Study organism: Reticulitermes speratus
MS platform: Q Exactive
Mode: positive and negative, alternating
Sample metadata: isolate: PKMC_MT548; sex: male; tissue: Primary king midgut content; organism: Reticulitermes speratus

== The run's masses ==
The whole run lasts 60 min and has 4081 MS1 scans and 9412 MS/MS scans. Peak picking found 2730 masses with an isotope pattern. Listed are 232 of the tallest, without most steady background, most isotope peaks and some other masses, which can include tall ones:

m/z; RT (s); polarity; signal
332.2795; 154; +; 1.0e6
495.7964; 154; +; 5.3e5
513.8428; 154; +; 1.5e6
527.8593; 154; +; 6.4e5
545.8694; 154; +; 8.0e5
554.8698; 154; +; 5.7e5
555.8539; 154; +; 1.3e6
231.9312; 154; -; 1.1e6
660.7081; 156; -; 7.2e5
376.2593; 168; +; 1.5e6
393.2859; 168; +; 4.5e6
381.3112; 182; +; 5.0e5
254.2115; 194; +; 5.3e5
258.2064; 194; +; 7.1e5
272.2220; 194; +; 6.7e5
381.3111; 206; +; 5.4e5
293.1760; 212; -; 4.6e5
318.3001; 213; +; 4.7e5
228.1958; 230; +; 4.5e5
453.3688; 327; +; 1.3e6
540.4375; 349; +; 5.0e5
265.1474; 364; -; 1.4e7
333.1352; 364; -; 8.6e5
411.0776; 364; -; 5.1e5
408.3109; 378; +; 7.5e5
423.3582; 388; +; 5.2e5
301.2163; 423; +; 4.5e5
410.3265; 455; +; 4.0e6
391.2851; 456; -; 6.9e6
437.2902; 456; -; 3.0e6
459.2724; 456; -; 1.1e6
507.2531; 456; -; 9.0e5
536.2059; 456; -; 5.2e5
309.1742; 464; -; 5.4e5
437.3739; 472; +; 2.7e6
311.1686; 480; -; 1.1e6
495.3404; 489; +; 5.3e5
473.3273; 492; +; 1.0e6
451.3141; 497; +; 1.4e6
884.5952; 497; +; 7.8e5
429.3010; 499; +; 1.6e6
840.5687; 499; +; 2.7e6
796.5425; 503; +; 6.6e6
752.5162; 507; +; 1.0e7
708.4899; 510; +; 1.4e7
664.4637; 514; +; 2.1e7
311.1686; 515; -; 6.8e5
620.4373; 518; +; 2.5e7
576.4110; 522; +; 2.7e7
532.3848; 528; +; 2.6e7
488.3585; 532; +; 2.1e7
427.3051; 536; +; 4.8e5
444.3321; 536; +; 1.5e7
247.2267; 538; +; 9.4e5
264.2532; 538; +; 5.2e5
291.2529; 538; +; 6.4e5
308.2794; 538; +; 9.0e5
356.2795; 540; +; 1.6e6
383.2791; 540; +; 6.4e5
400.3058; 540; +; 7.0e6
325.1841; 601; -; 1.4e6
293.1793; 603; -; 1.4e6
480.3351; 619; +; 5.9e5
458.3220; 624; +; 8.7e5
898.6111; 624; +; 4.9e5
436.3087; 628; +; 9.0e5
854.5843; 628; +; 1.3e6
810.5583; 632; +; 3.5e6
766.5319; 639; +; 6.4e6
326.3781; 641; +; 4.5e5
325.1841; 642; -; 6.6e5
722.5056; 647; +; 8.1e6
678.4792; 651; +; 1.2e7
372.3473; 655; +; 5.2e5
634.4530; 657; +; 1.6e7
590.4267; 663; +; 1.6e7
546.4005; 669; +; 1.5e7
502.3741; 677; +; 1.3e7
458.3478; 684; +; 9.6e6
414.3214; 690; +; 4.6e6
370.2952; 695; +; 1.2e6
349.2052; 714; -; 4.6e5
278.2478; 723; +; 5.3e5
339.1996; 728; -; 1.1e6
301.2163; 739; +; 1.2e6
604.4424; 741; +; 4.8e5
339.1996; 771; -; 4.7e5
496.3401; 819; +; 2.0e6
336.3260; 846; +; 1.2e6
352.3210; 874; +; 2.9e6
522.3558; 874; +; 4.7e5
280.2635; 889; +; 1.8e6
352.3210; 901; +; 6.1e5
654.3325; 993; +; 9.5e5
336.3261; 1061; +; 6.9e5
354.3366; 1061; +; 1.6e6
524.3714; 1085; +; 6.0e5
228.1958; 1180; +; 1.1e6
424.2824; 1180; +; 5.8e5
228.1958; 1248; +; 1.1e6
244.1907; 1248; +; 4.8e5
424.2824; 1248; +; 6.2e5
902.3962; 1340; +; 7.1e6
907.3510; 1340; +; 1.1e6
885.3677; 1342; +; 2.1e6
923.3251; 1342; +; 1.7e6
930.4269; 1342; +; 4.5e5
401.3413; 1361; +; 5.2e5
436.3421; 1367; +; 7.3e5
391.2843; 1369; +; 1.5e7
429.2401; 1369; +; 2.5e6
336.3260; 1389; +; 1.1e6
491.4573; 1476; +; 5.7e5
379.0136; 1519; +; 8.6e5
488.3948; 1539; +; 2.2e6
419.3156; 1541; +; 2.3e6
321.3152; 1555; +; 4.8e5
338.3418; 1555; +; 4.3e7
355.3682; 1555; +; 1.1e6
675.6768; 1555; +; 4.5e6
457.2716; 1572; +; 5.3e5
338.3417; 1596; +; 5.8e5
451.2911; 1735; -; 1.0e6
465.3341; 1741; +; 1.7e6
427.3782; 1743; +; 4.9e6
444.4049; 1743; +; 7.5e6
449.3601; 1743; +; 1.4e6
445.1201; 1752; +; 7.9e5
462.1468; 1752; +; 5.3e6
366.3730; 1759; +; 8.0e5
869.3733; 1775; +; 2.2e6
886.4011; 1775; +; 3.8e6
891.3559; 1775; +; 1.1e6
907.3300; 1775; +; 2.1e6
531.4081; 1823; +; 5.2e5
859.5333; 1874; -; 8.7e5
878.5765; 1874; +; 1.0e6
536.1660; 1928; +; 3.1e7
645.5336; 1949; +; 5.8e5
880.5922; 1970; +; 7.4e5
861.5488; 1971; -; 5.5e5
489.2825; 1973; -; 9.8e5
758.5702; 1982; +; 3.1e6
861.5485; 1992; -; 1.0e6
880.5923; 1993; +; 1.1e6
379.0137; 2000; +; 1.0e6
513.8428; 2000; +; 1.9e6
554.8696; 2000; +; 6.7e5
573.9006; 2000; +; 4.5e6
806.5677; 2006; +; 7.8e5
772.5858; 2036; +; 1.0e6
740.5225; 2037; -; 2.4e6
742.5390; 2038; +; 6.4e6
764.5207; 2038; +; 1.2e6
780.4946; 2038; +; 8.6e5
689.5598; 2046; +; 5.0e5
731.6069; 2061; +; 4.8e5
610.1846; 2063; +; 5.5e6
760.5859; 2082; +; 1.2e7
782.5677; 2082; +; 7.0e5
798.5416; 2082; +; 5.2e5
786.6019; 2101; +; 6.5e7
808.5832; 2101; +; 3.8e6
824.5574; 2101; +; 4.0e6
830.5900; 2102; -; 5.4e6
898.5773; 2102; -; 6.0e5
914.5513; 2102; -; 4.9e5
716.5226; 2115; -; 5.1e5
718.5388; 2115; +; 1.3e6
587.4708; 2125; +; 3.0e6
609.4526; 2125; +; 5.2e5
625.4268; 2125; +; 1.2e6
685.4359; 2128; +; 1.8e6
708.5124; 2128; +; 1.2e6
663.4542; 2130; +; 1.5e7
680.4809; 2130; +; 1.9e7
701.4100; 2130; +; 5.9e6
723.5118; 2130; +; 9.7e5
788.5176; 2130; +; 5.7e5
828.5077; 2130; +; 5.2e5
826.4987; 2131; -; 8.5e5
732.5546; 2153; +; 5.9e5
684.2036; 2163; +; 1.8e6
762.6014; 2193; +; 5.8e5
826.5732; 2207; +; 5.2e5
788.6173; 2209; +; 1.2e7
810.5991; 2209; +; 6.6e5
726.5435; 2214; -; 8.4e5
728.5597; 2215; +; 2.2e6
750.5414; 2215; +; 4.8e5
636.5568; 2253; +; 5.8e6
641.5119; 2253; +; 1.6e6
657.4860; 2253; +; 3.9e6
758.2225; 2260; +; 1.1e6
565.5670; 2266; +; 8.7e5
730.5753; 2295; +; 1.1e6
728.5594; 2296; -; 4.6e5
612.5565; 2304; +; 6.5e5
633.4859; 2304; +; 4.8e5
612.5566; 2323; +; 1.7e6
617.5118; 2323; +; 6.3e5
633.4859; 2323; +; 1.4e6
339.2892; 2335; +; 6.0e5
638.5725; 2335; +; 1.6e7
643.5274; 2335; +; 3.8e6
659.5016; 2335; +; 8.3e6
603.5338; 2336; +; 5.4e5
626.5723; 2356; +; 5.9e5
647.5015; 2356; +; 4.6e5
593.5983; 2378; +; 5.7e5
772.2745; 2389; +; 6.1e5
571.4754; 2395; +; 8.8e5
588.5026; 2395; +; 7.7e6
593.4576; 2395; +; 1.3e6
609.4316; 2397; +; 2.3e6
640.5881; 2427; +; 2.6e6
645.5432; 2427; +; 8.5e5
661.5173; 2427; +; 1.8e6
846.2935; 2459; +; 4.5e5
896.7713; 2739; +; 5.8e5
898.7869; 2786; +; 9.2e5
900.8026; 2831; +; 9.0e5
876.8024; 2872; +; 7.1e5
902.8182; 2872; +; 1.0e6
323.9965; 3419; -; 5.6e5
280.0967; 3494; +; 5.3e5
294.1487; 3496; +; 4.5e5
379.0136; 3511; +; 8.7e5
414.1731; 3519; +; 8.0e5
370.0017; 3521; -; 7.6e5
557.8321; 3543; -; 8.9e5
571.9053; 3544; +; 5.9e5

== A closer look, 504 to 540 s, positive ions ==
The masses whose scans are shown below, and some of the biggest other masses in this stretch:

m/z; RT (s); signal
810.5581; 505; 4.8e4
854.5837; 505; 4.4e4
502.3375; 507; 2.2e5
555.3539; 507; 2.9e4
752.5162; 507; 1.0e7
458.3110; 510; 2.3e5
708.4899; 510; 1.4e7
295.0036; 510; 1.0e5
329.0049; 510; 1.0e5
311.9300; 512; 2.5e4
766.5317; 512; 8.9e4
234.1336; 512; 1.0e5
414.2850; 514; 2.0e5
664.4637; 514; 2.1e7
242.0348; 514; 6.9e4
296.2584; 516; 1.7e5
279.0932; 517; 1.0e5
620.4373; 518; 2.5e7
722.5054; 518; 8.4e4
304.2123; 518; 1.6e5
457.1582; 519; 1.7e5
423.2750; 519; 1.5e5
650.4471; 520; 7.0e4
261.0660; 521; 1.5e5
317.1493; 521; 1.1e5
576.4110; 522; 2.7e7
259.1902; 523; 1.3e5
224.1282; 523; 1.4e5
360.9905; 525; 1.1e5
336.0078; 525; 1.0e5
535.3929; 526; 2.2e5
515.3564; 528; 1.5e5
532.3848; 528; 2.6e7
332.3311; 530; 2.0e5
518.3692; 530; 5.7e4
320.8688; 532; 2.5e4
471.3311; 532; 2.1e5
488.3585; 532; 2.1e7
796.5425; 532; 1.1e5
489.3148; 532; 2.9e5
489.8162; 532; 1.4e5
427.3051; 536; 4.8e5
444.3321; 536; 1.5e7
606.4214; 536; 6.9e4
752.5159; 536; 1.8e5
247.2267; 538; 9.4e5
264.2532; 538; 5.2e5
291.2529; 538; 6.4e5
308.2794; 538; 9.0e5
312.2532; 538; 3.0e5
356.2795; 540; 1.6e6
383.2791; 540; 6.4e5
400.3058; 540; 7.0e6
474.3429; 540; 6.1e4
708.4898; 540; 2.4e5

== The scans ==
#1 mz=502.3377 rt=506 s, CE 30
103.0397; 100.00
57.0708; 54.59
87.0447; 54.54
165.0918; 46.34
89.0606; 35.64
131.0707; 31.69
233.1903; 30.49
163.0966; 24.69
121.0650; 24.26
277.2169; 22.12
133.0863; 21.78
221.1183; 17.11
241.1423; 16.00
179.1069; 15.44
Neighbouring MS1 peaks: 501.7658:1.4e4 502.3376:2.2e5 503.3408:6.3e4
Tentatively CC(C)(C)CC(C)(C)c1ccc(OCCOCCOCCOCCOCCOCC(=O)O)cc1 (C26H44O8, [M+NH4]+). Estimated probability 0.55.
Candidates for C26H44O8 [M+NH4]+, with the chance of each:
CC(C)(C)CC(C)(C)c1ccc(OCCOCCOCCOCCOCCOCC(=O)O)cc1, p=0.55
CCCCCCCCc1ccc(OCCOCCOCCOCCOCCOCC(=O)O)cc1, p=0.12
CCCCCC(C)(C)c1ccc(OCCOCCOCCOCCOCCOCC(=O)O)cc1, p=0.03
not listed, p=0.30
Annotated peaks:
277.2169: C18H29O2+
233.1903: C16H25O+
221.1183: C13H17O3+
179.1069: C11H15O2+
165.0918: C10H13O2+
163.0966: C7H15O4+
133.0863: C6H13O3+
131.0707: C6H11O3+
121.0650: C8H9O+
103.0397: C4H7O3+
89.0606: C4H9O2+
87.0447: C4H7O2+
57.0708: C4H9+

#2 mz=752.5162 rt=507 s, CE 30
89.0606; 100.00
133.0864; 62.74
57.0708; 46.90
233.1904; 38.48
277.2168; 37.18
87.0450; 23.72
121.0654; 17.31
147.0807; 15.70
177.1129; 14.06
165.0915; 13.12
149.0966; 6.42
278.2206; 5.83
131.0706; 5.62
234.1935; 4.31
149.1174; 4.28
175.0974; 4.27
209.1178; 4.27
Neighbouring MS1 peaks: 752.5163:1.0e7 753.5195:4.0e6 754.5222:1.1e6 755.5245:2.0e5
[M+NH4]+ of C38H70O13, probably CC(C)(C)CC(C)(C)c1ccc(OCCOCCOCCOCCOCCOCCOCCOCCOCCOCCOCCOCCO)cc1. Estimated probability 0.75.
Candidates for C38H70O13 [M+NH4]+, with the chance of each:
CC(C)(C)CC(C)(C)c1ccc(OCCOCCOCCOCCOCCOCCOCCOCCOCCOCCOCCOCCO)cc1, p=0.75
CCCCCCCCc1ccc(OCCOCCOCCOCCOCCOCCOCCOCCOCCOCCOCCOCCO)cc1, p=0.04
not listed, p=0.21
Annotated peaks:
277.2168: C18H29O2+ from *CCOCCOc1ccc(C(C)(C)CC(C)(C)C)cc1
233.1904: C16H25O+ from *CCOc1ccc(C(C)(C)CC(C)(C)C)cc1
209.1178: C12H17O3+
177.1129: C8H17O4+ from *CCOCCOCCOCCO
175.0974: C8H15O4+
165.0915: C10H13O2+
149.1174: C7H17O3+
149.0966: C10H13O+
147.0807: C10H11O+
133.0864: C6H13O3+ from *CCOCCOCCO
131.0706: C6H11O3+
121.0654: C8H9O+
89.0606: C4H9O2+ from *CCOCCO
87.0450: C4H7O2+
57.0708: C4H9+ from *C(C)(C)C

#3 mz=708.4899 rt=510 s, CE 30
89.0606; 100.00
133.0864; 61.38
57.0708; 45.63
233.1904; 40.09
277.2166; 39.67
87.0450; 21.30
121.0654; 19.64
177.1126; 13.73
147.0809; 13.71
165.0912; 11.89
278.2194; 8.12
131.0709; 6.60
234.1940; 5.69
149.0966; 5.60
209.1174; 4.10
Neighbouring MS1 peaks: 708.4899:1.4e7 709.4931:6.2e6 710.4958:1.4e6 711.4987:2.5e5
[M+NH4]+ of C36H66O12, probably Octoxynol-11, CC(C)(C)CC(C)(C)c1ccc(OCCOCCOCCOCCOCCOCCOCCOCCOCCOCCOCCO)cc1. Estimated probability 0.76. Likely class: Benzene and substituted derivatives.
Candidates for C36H66O12 [M+NH4]+, with the chance of each:
Octoxynol-11, CC(C)(C)CC(C)(C)c1ccc(OCCOCCOCCOCCOCCOCCOCCOCCOCCOCCOCCO)cc1, p=0.76
CCCCCCCCc1ccc(OCCOCCOCCOCCOCCOCCOCCOCCOCCOCCOCCO)cc1, p=0.03
not listed, p=0.21
Annotated peaks:
277.2166: C18H29O2+ from *CCOCCOc1ccc(C(C)(C)CC(C)(C)C)cc1
233.1904: C16H25O+ from *CCOc1ccc(C(C)(C)CC(C)(C)C)cc1
209.1174: C12H17O3+
177.1126: C8H17O4+ from *CCOCCOCCOCCO
165.0912: C10H13O2+
149.0966: C10H13O+
147.0809: C10H11O+
133.0864: C6H13O3+ from *CCOCCOCCO
131.0709: C6H11O3+
121.0654: C8H9O+
89.0606: C4H9O2+ from *CCOCCO
87.0450: C4H7O2+
57.0708: C4H9+ from *C(C)(C)C

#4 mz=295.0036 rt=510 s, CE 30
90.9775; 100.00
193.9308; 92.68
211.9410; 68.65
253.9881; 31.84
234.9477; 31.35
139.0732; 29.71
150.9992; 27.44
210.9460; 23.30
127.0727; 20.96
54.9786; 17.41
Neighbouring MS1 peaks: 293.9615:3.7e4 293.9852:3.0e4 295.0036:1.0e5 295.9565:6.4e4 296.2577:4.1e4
Likely inorganic or metal-containing ion. Estimated probability 0.80.

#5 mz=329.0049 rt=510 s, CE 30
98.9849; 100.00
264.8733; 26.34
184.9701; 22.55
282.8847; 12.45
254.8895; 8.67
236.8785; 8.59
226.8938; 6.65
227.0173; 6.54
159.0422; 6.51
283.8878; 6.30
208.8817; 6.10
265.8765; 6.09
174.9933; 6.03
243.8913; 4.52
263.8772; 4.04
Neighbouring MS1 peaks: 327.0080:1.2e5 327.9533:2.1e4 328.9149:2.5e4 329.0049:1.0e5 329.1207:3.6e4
Likely inorganic or metal-containing ion. Estimated probability 0.80.

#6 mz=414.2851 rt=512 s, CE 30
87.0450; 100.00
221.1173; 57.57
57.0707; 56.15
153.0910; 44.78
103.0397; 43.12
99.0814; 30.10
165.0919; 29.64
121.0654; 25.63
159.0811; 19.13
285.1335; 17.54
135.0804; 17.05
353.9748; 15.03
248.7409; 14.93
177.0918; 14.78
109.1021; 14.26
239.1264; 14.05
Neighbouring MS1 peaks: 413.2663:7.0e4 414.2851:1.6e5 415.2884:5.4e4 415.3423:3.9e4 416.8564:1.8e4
Likely formula C22H36O6 ([M+NH4]+, ion C22H40NO6+). Estimated probability 0.87.
Annotated peaks:
285.1335: C14H21O6+ (C8H19N lost)
221.1173: C13H17O3+
177.0918: C11H13O2+
165.0919: C10H13O2+
159.0811: C11H11O+
153.0910: C9H13O2+
135.0804: C9H11O+
121.0654: C8H9O+
109.1021: C8H13+
103.0397: C4H7O3+
99.0814: C6H11O+
87.0450: C4H7O2+
57.0707: C4H9+

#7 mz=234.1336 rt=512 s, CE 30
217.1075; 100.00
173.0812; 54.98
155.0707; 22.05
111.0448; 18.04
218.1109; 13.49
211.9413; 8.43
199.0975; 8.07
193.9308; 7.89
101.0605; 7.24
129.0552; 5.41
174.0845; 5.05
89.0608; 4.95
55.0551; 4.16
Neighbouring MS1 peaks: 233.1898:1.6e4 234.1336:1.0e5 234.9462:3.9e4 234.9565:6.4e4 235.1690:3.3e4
[M+NH4]+ of C10H16O5; probably Lactone G (AA-DEG), O=C1CCCCC(=O)OCCOCCO1 or a near isomer. Estimated probability 0.80.
Candidates for C10H16O5 [M+NH4]+, with the chance of each:
Lactone G (AA-DEG), O=C1CCCCC(=O)OCCOCCO1, p=0.41
not listed, p=0.59
Annotated peaks:
217.1075: C10H17O5+ (NH3 lost)
199.0975: C10H15O4+ (H2O + NH3 lost)
173.0812: C8H13O4+ (C2H7NO lost)
155.0707: C8H11O3+
129.0552: C6H9O3+ (C4H11NO2 lost)
111.0448: C6H7O2+
101.0605: C5H9O2+ (C5H11NO3 lost)
89.0608: C4H9O2+ (C6H11NO3 lost)
55.0551: C4H7+ (C6H13NO5 lost)

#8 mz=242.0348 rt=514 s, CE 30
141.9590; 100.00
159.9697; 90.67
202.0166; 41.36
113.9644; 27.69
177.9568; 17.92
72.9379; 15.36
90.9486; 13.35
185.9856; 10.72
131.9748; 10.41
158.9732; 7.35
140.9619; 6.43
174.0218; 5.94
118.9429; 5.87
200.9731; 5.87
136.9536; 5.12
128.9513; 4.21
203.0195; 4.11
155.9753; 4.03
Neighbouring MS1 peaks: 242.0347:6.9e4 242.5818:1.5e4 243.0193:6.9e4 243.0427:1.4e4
Likely inorganic or metal-containing ion. Estimated probability 0.80.

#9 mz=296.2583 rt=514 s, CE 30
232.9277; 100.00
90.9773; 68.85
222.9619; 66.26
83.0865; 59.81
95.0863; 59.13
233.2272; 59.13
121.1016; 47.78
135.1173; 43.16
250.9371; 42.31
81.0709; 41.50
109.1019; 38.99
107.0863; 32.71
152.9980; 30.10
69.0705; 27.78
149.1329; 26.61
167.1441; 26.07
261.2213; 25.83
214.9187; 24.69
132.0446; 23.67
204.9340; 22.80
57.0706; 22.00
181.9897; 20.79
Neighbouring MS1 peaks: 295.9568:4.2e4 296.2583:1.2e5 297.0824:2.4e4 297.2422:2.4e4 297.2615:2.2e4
Tentative composition C18H34NO2+. Estimated probability 0.85.
Annotated peaks:
261.2213: C18H29O+ (H2O + NH3 lost)
233.2272: C17H29+ (CH5NO2 lost)
167.1441: C11H19O+ (C7H15NO lost)
149.1329: C11H17+ (C7H17NO2 lost)
135.1173: C10H15+ (C8H19NO2 lost)
121.1016: C9H13+ (C9H21NO2 lost)
109.1019: C8H13+ (C10H21NO2 lost)
107.0863: C8H11+ (C10H23NO2 lost)
95.0863: C7H11+
83.0865: C6H11+
81.0709: C6H9+
69.0705: C5H9+
57.0706: C4H9+

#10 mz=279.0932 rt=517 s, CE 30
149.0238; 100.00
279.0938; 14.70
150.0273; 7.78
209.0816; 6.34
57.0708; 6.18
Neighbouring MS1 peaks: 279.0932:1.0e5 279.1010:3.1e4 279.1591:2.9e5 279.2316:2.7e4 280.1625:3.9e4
Tentative composition C18H16OP+. The call may need more than this one scan. Much of the strong signal is not assigned to this ion. The spectrum may be mixed.

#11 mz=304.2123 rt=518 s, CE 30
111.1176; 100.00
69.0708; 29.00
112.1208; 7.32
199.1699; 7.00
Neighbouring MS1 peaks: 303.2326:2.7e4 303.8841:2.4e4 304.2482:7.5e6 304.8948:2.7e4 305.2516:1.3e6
Candidate ion formulas, none certain: C15H30NO5+, score 0.51. Assuming C15H30NO5+: fragments: 199.1699 C12H23O2+, 111.1176 C8H15+, 69.0708 C5H9+. The spectrum may be mixed.

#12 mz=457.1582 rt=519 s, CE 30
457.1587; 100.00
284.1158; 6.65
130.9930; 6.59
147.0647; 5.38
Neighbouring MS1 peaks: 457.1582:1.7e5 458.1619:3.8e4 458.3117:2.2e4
Likely formula C21H26N2O8 ([M+Na]+, ion C21H26N2NaO8+). This ion alone may not settle the call. Estimated probability 0.88.
Annotated peaks:
457.1587: C21H26N2NaO8+ precursor
284.1158: C16H16N2O3+•
147.0647: C6H11O4+

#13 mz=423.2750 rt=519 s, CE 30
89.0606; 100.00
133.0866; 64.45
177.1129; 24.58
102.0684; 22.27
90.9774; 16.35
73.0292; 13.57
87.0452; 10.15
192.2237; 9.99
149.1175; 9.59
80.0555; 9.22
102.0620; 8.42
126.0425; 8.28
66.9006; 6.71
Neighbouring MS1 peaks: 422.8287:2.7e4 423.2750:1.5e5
No annotation.

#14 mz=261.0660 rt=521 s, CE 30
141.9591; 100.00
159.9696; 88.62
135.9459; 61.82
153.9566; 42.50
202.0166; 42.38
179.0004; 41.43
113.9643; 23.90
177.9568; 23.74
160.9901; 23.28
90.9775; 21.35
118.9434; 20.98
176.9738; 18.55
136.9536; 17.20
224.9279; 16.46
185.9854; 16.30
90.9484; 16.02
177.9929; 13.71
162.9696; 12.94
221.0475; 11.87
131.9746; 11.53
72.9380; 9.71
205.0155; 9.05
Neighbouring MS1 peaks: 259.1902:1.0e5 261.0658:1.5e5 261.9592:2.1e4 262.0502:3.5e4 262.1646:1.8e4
Probably not a sample metabolite as such: iron adduct ion, FeC9H19NO4+. Estimated probability 0.83.

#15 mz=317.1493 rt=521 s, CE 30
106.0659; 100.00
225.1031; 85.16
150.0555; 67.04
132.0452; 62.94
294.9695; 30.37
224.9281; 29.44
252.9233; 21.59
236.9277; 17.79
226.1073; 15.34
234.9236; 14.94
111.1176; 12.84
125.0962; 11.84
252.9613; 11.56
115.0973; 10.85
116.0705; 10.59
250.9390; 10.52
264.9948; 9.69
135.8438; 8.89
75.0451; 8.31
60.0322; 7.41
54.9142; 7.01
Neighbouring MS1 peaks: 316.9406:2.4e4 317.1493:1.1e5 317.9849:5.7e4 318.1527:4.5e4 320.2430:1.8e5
No confident match or formula.

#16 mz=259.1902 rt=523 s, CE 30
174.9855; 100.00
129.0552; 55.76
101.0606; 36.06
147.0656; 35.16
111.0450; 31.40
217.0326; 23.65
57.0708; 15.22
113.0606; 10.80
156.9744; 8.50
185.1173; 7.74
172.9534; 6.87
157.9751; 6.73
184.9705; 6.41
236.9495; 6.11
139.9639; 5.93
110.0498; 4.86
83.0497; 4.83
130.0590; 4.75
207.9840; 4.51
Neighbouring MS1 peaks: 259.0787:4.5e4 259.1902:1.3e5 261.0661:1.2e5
Tentatively dibutyladipate, CCCCOC(=O)CCCCC(=O)OCCCC (C14H26O4, [M+H]+). Estimated probability 0.53.
Candidates for C14H26O4 [M+H]+, with the chance of each:
dibutyladipate, CCCCOC(=O)CCCCC(=O)OCCCC, p=0.53
Diisobutyl adipate, CC(C)COC(=O)CCCCC(=O)OCC(C)C, p=0.19
not listed, p=0.28
Annotated peaks:
185.1173: C10H17O3+ (C4H10O lost)
147.0656: C6H11O4+ (C8H16 lost)
129.0552: C6H9O3+ (C8H18O lost)
113.0606: C6H9O2+ (C8H18O2 lost)
111.0450: C6H7O2+
101.0606: C5H9O2+ (C9H18O2 lost)
83.0497: C5H7O+ (C9H20O3 lost)
57.0708: C4H9+

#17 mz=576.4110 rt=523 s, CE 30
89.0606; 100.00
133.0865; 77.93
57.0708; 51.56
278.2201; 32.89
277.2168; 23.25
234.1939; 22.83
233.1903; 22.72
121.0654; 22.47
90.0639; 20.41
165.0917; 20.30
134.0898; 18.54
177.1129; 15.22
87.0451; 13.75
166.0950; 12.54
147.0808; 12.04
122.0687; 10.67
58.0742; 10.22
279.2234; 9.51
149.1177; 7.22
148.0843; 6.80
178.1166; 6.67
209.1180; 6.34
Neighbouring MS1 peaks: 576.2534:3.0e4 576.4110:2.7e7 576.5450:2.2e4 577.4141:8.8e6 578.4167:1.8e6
[M+NH4]+ of C30H54O9, probably Anapoe-X-114, CC(C)(C)CC(C)(C)c1ccc(OCCOCCOCCOCCOCCOCCOCCOCCO)cc1. Estimated probability 0.70.
Candidates for C30H54O9 [M+NH4]+, with the chance of each:
Anapoe-X-114, CC(C)(C)CC(C)(C)c1ccc(OCCOCCOCCOCCOCCOCCOCCOCCO)cc1, p=0.70
not listed, p=0.30
Annotated peaks:
277.2168: C18H29O2+ from *CCOCCOc1ccc(C(C)(C)CC(C)(C)C)cc1
233.1903: C16H25O+ from *CCOc1ccc(C(C)(C)CC(C)(C)C)cc1
209.1180: C12H17O3+
177.1129: C8H17O4+ from *CCOCCOCCOCCO
165.0917: C10H13O2+
149.1177: C7H17O3+
147.0808: C10H11O+
133.0865: C6H13O3+ from *CCOCCOCCO
121.0654: C8H9O+
89.0606: C4H9O2+ from *CCOCCO
87.0451: C4H7O2+
57.0708: C4H9+ from *C(C)(C)C

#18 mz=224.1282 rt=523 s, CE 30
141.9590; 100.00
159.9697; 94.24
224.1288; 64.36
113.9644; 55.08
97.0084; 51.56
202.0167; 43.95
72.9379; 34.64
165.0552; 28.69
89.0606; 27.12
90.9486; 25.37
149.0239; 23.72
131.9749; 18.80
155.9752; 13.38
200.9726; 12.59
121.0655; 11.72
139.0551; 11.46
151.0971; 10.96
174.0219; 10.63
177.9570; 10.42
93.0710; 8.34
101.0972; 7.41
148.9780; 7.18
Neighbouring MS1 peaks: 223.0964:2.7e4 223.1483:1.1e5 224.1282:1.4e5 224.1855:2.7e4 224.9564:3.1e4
Tentative composition C12H18NO3+. The call may need more than this one scan. Much of the strong signal is not assigned to this ion.

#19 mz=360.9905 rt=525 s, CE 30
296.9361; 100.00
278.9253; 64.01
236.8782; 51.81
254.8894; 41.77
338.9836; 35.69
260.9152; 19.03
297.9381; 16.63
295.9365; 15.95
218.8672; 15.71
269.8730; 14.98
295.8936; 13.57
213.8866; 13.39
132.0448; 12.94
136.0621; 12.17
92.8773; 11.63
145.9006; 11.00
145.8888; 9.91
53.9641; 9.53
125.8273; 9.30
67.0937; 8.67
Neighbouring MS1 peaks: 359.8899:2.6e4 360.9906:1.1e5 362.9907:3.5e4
Likely inorganic or metal-containing ion. Estimated probability 0.80.

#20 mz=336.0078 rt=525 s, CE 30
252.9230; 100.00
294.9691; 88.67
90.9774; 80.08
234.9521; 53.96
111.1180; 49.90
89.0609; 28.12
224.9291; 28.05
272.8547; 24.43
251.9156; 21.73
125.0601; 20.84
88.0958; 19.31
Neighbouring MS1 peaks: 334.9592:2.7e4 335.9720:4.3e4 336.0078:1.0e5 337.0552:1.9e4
Likely inorganic or metal-containing ion. Estimated probability 0.80.

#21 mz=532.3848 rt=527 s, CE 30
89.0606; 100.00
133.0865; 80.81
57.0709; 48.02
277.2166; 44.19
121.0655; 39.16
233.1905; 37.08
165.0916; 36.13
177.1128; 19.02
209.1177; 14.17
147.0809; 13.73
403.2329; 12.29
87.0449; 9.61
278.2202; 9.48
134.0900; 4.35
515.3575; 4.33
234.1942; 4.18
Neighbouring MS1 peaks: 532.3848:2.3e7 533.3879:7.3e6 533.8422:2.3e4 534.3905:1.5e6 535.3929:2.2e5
Tentatively CC(C)(C)CC(C)(C)c1ccc(OCCOCCOCCOCCOCCOCCOCCO)cc1 (C28H50O8, [M+NH4]+). Estimated probability 0.70.
Candidates for C28H50O8 [M+NH4]+, with the chance of each:
CC(C)(C)CC(C)(C)c1ccc(OCCOCCOCCOCCOCCOCCOCCO)cc1, p=0.70
not listed, p=0.30
Annotated peaks:
403.2329: C20H35O8+ (C8H19N lost)
277.2166: C18H29O2+
233.1905: C16H25O+
209.1177: C12H17O3+
165.0916: C10H13O2+
147.0809: C10H11O+
121.0655: C8H9O+
87.0449: C4H7O2+
57.0709: C4H9+

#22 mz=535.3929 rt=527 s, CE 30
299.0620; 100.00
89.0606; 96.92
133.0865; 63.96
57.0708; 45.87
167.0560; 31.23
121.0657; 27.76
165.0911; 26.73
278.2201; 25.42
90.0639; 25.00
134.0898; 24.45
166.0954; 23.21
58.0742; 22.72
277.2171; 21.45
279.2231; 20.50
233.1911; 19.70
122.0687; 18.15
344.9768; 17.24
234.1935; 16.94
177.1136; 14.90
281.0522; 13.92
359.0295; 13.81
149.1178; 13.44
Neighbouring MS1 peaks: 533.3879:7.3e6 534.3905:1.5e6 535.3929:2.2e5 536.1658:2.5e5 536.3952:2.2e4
Unknown. The spectrum may be mixed.

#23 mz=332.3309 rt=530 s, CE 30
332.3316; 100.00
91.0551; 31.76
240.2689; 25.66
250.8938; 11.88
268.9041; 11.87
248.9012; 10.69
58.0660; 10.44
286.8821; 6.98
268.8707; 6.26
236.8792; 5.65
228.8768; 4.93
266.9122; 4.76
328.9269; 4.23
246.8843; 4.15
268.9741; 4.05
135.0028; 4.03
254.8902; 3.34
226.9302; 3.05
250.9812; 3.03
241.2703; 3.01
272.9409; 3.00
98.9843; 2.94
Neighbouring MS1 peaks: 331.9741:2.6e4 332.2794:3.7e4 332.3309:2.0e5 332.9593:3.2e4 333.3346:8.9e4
Tentatively Benzyl-dimethyl-tetradecylammonium, CCCCCCCCCCCCCC[N+](C)(C)Cc1ccccc1 or a related isomer (C23H42N, [M]+).

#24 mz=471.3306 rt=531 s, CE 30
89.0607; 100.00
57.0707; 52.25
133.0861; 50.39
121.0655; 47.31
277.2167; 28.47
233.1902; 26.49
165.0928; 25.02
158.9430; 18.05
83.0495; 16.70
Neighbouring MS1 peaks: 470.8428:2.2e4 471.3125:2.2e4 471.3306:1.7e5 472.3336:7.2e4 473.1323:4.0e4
[M+H]+ of C26H46O7, probably CC(C)(C)CC(C)(C)c1ccc(OCCOCCOCCOCCOCCOCCO)cc1. Estimated probability 0.76. Likely class: Benzene and substituted derivatives.
Candidates for C26H46O7 [M+H]+, with the chance of each:
CC(C)(C)CC(C)(C)c1ccc(OCCOCCOCCOCCOCCOCCO)cc1, p=0.76
not listed, p=0.24
Annotated peaks:
277.2167: C18H29O2+ from *CCOCCOc1ccc(C(C)(C)CC(C)(C)C)cc1
233.1902: C16H25O+ from *CCOc1ccc(C(C)(C)CC(C)(C)C)cc1
121.0655: C8H9O+
83.0495: C5H7O+
57.0707: C4H9+ from *C(C)(C)C

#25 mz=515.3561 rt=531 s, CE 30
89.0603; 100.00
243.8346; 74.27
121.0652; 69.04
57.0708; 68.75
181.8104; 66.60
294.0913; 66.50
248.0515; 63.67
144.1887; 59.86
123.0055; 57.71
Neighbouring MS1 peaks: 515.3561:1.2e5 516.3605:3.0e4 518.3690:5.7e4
Comes out with scan 21, and together they fit one molecule, C28H50O8, as [M+NH4]+ there and [M+H]+ here. The ion is then C28H51O8+.

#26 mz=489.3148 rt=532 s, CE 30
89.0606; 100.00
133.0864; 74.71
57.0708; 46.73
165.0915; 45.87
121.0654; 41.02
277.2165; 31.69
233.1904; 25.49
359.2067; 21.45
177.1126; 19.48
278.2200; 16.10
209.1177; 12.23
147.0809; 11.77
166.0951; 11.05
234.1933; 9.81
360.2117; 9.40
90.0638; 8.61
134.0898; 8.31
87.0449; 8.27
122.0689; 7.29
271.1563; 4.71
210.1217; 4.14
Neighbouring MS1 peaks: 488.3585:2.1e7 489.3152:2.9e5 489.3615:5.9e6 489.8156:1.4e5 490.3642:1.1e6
Unassigned. The spectrum may be mixed.

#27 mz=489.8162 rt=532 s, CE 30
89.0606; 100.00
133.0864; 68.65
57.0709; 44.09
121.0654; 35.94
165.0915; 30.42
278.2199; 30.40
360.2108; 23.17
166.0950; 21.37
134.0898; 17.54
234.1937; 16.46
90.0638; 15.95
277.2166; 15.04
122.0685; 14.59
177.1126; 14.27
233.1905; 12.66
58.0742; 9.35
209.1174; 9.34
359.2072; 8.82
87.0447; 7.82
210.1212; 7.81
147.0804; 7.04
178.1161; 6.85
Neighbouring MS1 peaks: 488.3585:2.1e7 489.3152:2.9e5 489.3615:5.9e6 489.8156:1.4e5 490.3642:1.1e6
No confident match or formula. The spectrum may be mixed.

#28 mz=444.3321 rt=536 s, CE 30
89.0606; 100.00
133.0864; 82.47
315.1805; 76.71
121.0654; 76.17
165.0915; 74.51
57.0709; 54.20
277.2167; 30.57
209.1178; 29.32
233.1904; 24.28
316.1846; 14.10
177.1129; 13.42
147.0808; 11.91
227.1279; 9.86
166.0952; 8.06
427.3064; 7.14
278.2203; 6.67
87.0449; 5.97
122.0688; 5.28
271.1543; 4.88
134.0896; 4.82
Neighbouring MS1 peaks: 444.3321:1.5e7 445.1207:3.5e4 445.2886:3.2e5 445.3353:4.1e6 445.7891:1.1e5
[M+NH4]+ of C24H42O6, probably CC(C)(C)CC(C)(C)c1ccc(OCCOCCOCCOCCOCCO)cc1. Estimated probability 0.76.
Candidates for C24H42O6 [M+NH4]+, with the chance of each:
CC(C)(C)CC(C)(C)c1ccc(OCCOCCOCCOCCOCCO)cc1, p=0.76
not listed, p=0.24
Annotated peaks:
427.3064: C24H43O6+ (NH3 lost)
315.1805: C16H27O6+ from *c1ccc(OCCOCCOCCOCCOCCO)cc1
271.1543: C14H23O5+ (C10H23NO lost)
233.1904: C16H25O+ from *CCOc1ccc(C(C)(C)CC(C)(C)C)cc1
227.1279: C12H19O4+
209.1178: C12H17O3+
165.0915: C10H13O2+
147.0808: C10H11O+
121.0654: C8H9O+
87.0449: C4H7O2+
57.0709: C4H9+ from *C(C)(C)C

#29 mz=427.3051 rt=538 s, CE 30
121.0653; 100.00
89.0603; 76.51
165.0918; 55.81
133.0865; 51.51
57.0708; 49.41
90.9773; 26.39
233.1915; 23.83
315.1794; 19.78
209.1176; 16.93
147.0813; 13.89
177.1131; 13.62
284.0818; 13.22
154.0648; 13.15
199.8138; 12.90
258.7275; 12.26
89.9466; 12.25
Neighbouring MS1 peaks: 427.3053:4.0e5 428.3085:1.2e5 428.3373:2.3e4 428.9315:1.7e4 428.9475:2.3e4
Comes out with scan 28, and together they fit one molecule, C24H42O6, as [M+NH4]+ there and [M+H]+ here. Tentatively CC(C)(C)CC(C)(C)c1ccc(OCCOCCOCCOCCOCCO)cc1 (C24H42O6, [M+H]+). Estimated probability 0.67.
Candidates for C24H42O6 [M+H]+, with the chance of each:
CC(C)(C)CC(C)(C)c1ccc(OCCOCCOCCOCCOCCO)cc1, p=0.67
not listed, p=0.33
Annotated peaks:
233.1915: C16H25O+ (C8H18O5 lost)
209.1176: C12H17O3+
165.0918: C10H13O2+
147.0813: C10H11O+
121.0653: C8H9O+
57.0708: C4H9+

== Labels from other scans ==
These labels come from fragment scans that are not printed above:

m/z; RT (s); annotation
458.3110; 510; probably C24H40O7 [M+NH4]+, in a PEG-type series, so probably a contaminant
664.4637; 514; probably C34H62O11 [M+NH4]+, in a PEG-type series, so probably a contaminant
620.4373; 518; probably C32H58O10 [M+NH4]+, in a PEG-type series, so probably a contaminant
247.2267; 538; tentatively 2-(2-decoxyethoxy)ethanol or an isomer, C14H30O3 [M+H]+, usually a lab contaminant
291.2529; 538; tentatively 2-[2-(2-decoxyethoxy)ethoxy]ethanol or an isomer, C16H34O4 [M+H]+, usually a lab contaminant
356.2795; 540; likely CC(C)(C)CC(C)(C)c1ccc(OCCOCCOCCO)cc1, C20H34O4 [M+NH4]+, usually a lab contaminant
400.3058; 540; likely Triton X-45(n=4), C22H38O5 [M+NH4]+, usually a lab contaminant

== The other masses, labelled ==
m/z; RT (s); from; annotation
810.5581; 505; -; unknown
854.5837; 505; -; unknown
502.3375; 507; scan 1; tentatively CC(C)(C)CC(C)(C)c1ccc(OCCOCCOCCOCCOCCOCC(=O)O)cc1, C26H44O8 [M+NH4]+, usually a lab contaminant
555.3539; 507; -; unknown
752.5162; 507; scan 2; likely CC(C)(C)CC(C)(C)c1ccc(OCCOCCOCCOCCOCCOCCOCCOCCOCCOCCOCCOCCO)cc1, C38H70O13 [M+NH4]+, usually a lab contaminant
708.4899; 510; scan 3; likely Octoxynol-11, C36H66O12 [M+NH4]+, usually a lab contaminant
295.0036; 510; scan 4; probably an inorganic or metal-containing ion
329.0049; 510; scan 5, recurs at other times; probably an inorganic or metal-containing ion (perhaps background, or a peak's tail)
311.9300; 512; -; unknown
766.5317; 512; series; probably an ethoxylated polymer, one of a series with steps of C2H4O
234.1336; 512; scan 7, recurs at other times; likely Lactone G (AA-DEG) or an isomer, C10H16O5 [M+NH4]+, usually a lab contaminant (perhaps background, or a peak's tail)
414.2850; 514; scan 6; probably C22H36O6 [M+NH4]+, in a PEG-type series, so probably a contaminant
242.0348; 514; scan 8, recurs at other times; probably an inorganic or metal-containing ion (perhaps background, or a peak's tail)
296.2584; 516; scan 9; tentatively C18H34NO2+
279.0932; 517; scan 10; tentatively C18H16OP+ (the spectrum may be mixed)
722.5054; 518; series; probably an ethoxylated polymer, one of a series with steps of C2H4O
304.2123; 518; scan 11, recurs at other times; unknown (perhaps background, or a peak's tail)
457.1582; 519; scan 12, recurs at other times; probably C21H26N2O8 [M+Na]+ (perhaps background, or a peak's tail)
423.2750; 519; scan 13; unknown
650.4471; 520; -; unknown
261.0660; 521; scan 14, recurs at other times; probably an iron adduct ion (perhaps background, or a peak's tail)
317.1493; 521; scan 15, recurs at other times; unknown (perhaps background, or a peak's tail)
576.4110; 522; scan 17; likely Anapoe-X-114, C30H54O9 [M+NH4]+, usually a lab contaminant
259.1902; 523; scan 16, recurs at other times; tentatively dibutyladipate, C14H26O4 [M+H]+, usually a lab contaminant (perhaps background, or a peak's tail)
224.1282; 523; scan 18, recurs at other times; tentatively C12H18NO3+ (the spectrum may be mixed) (perhaps background, or a peak's tail)
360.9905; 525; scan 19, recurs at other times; probably an inorganic or metal-containing ion (perhaps background, or a peak's tail)
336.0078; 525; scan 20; probably an inorganic or metal-containing ion
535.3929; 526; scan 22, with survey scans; probably an isotope peak of 532.3848
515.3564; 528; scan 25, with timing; probably [M+H]+ of the molecule that gives 532.3848 (C28H50O8), usually a lab contaminant
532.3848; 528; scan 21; tentatively CC(C)(C)CC(C)(C)c1ccc(OCCOCCOCCOCCOCCOCCOCCO)cc1, C28H50O8 [M+NH4]+, usually a lab contaminant
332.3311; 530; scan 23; tentatively Benzyl-dimethyl-tetradecylammonium or an isomer, C23H42N [M]+, usually a lab contaminant
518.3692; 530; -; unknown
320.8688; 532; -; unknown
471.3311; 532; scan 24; likely CC(C)(C)CC(C)(C)c1ccc(OCCOCCOCCOCCOCCOCCO)cc1, C26H46O7 [M+H]+, usually a lab contaminant
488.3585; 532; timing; probably [M+NH4]+ of the molecule that gives 471.3311 (C26H46O7), usually a lab contaminant
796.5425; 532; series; probably an ethoxylated polymer, one of a series with steps of C2H4O
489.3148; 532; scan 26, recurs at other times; unknown (perhaps background, or a peak's tail)
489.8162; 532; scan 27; unknown
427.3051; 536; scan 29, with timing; probably [M+H]+ of the molecule that gives 444.3321 (likely CC(C)(C)CC(C)(C)c1ccc(OCCOCCOCCOCCOCCO)cc1), usually a lab contaminant
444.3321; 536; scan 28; likely CC(C)(C)CC(C)(C)c1ccc(OCCOCCOCCOCCOCCO)cc1, C24H42O6 [M+NH4]+, usually a lab contaminant
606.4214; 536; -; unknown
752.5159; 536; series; probably an ethoxylated polymer, one of a series with steps of C2H4O
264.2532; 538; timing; probably [M+NH4]+ of the molecule that gives 247.2267 (tentatively 2-(2-decoxyethoxy)ethanol or an isomer), usually a lab contaminant
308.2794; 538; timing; probably [M+NH4]+ of the molecule that gives 291.2529 (tentatively 2-[2-(2-decoxyethoxy)ethoxy]ethanol or an isomer), usually a lab contaminant
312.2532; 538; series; probably an ethoxylated polymer, one of a series with steps of C2H4O
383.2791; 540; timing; probably [M+H]+ of the molecule that gives 400.3058 (likely Triton X-45(n=4)), usually a lab contaminant
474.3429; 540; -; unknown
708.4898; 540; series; probably an ethoxylated polymer, one of a series with steps of C2H4O

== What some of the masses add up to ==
- At 528 s, 2 masses probably come from one molecule, tentatively CC(C)(C)CC(C)(C)c1ccc(OCCOCCOCCOCCOCCOCCOCCO)cc1 (C28H50O8), usually a lab contaminant: 532.3848 [M+NH4]+ and 515.3564 [M+H]+.
- At 532 s, 2 masses probably come from one molecule, likely CC(C)(C)CC(C)(C)c1ccc(OCCOCCOCCOCCOCCOCCO)cc1 (C26H46O7), usually a lab contaminant: 471.3311 [M+H]+ and 488.3585 [M+NH4]+.
- At 536 s, 2 masses probably come from one molecule, likely CC(C)(C)CC(C)(C)c1ccc(OCCOCCOCCOCCOCCO)cc1 (C24H42O6), usually a lab contaminant: 444.3321 [M+NH4]+ and 427.3051 [M+H]+.
- At 538 s, 2 masses probably come from one molecule, tentatively 2-(2-decoxyethoxy)ethanol or an isomer (C14H30O3), usually a lab contaminant: 247.2267 [M+H]+ and 264.2532 [M+NH4]+.
- At 538 s, 2 masses probably come from one molecule, tentatively 2-[2-(2-decoxyethoxy)ethoxy]ethanol or an isomer (C16H34O4), usually a lab contaminant: 291.2529 [M+H]+ and 308.2794 [M+NH4]+.
- At 540 s, 2 masses probably come from one molecule, likely Triton X-45(n=4) (C22H38O5), usually a lab contaminant: 400.3058 [M+NH4]+ and 383.2791 [M+H]+.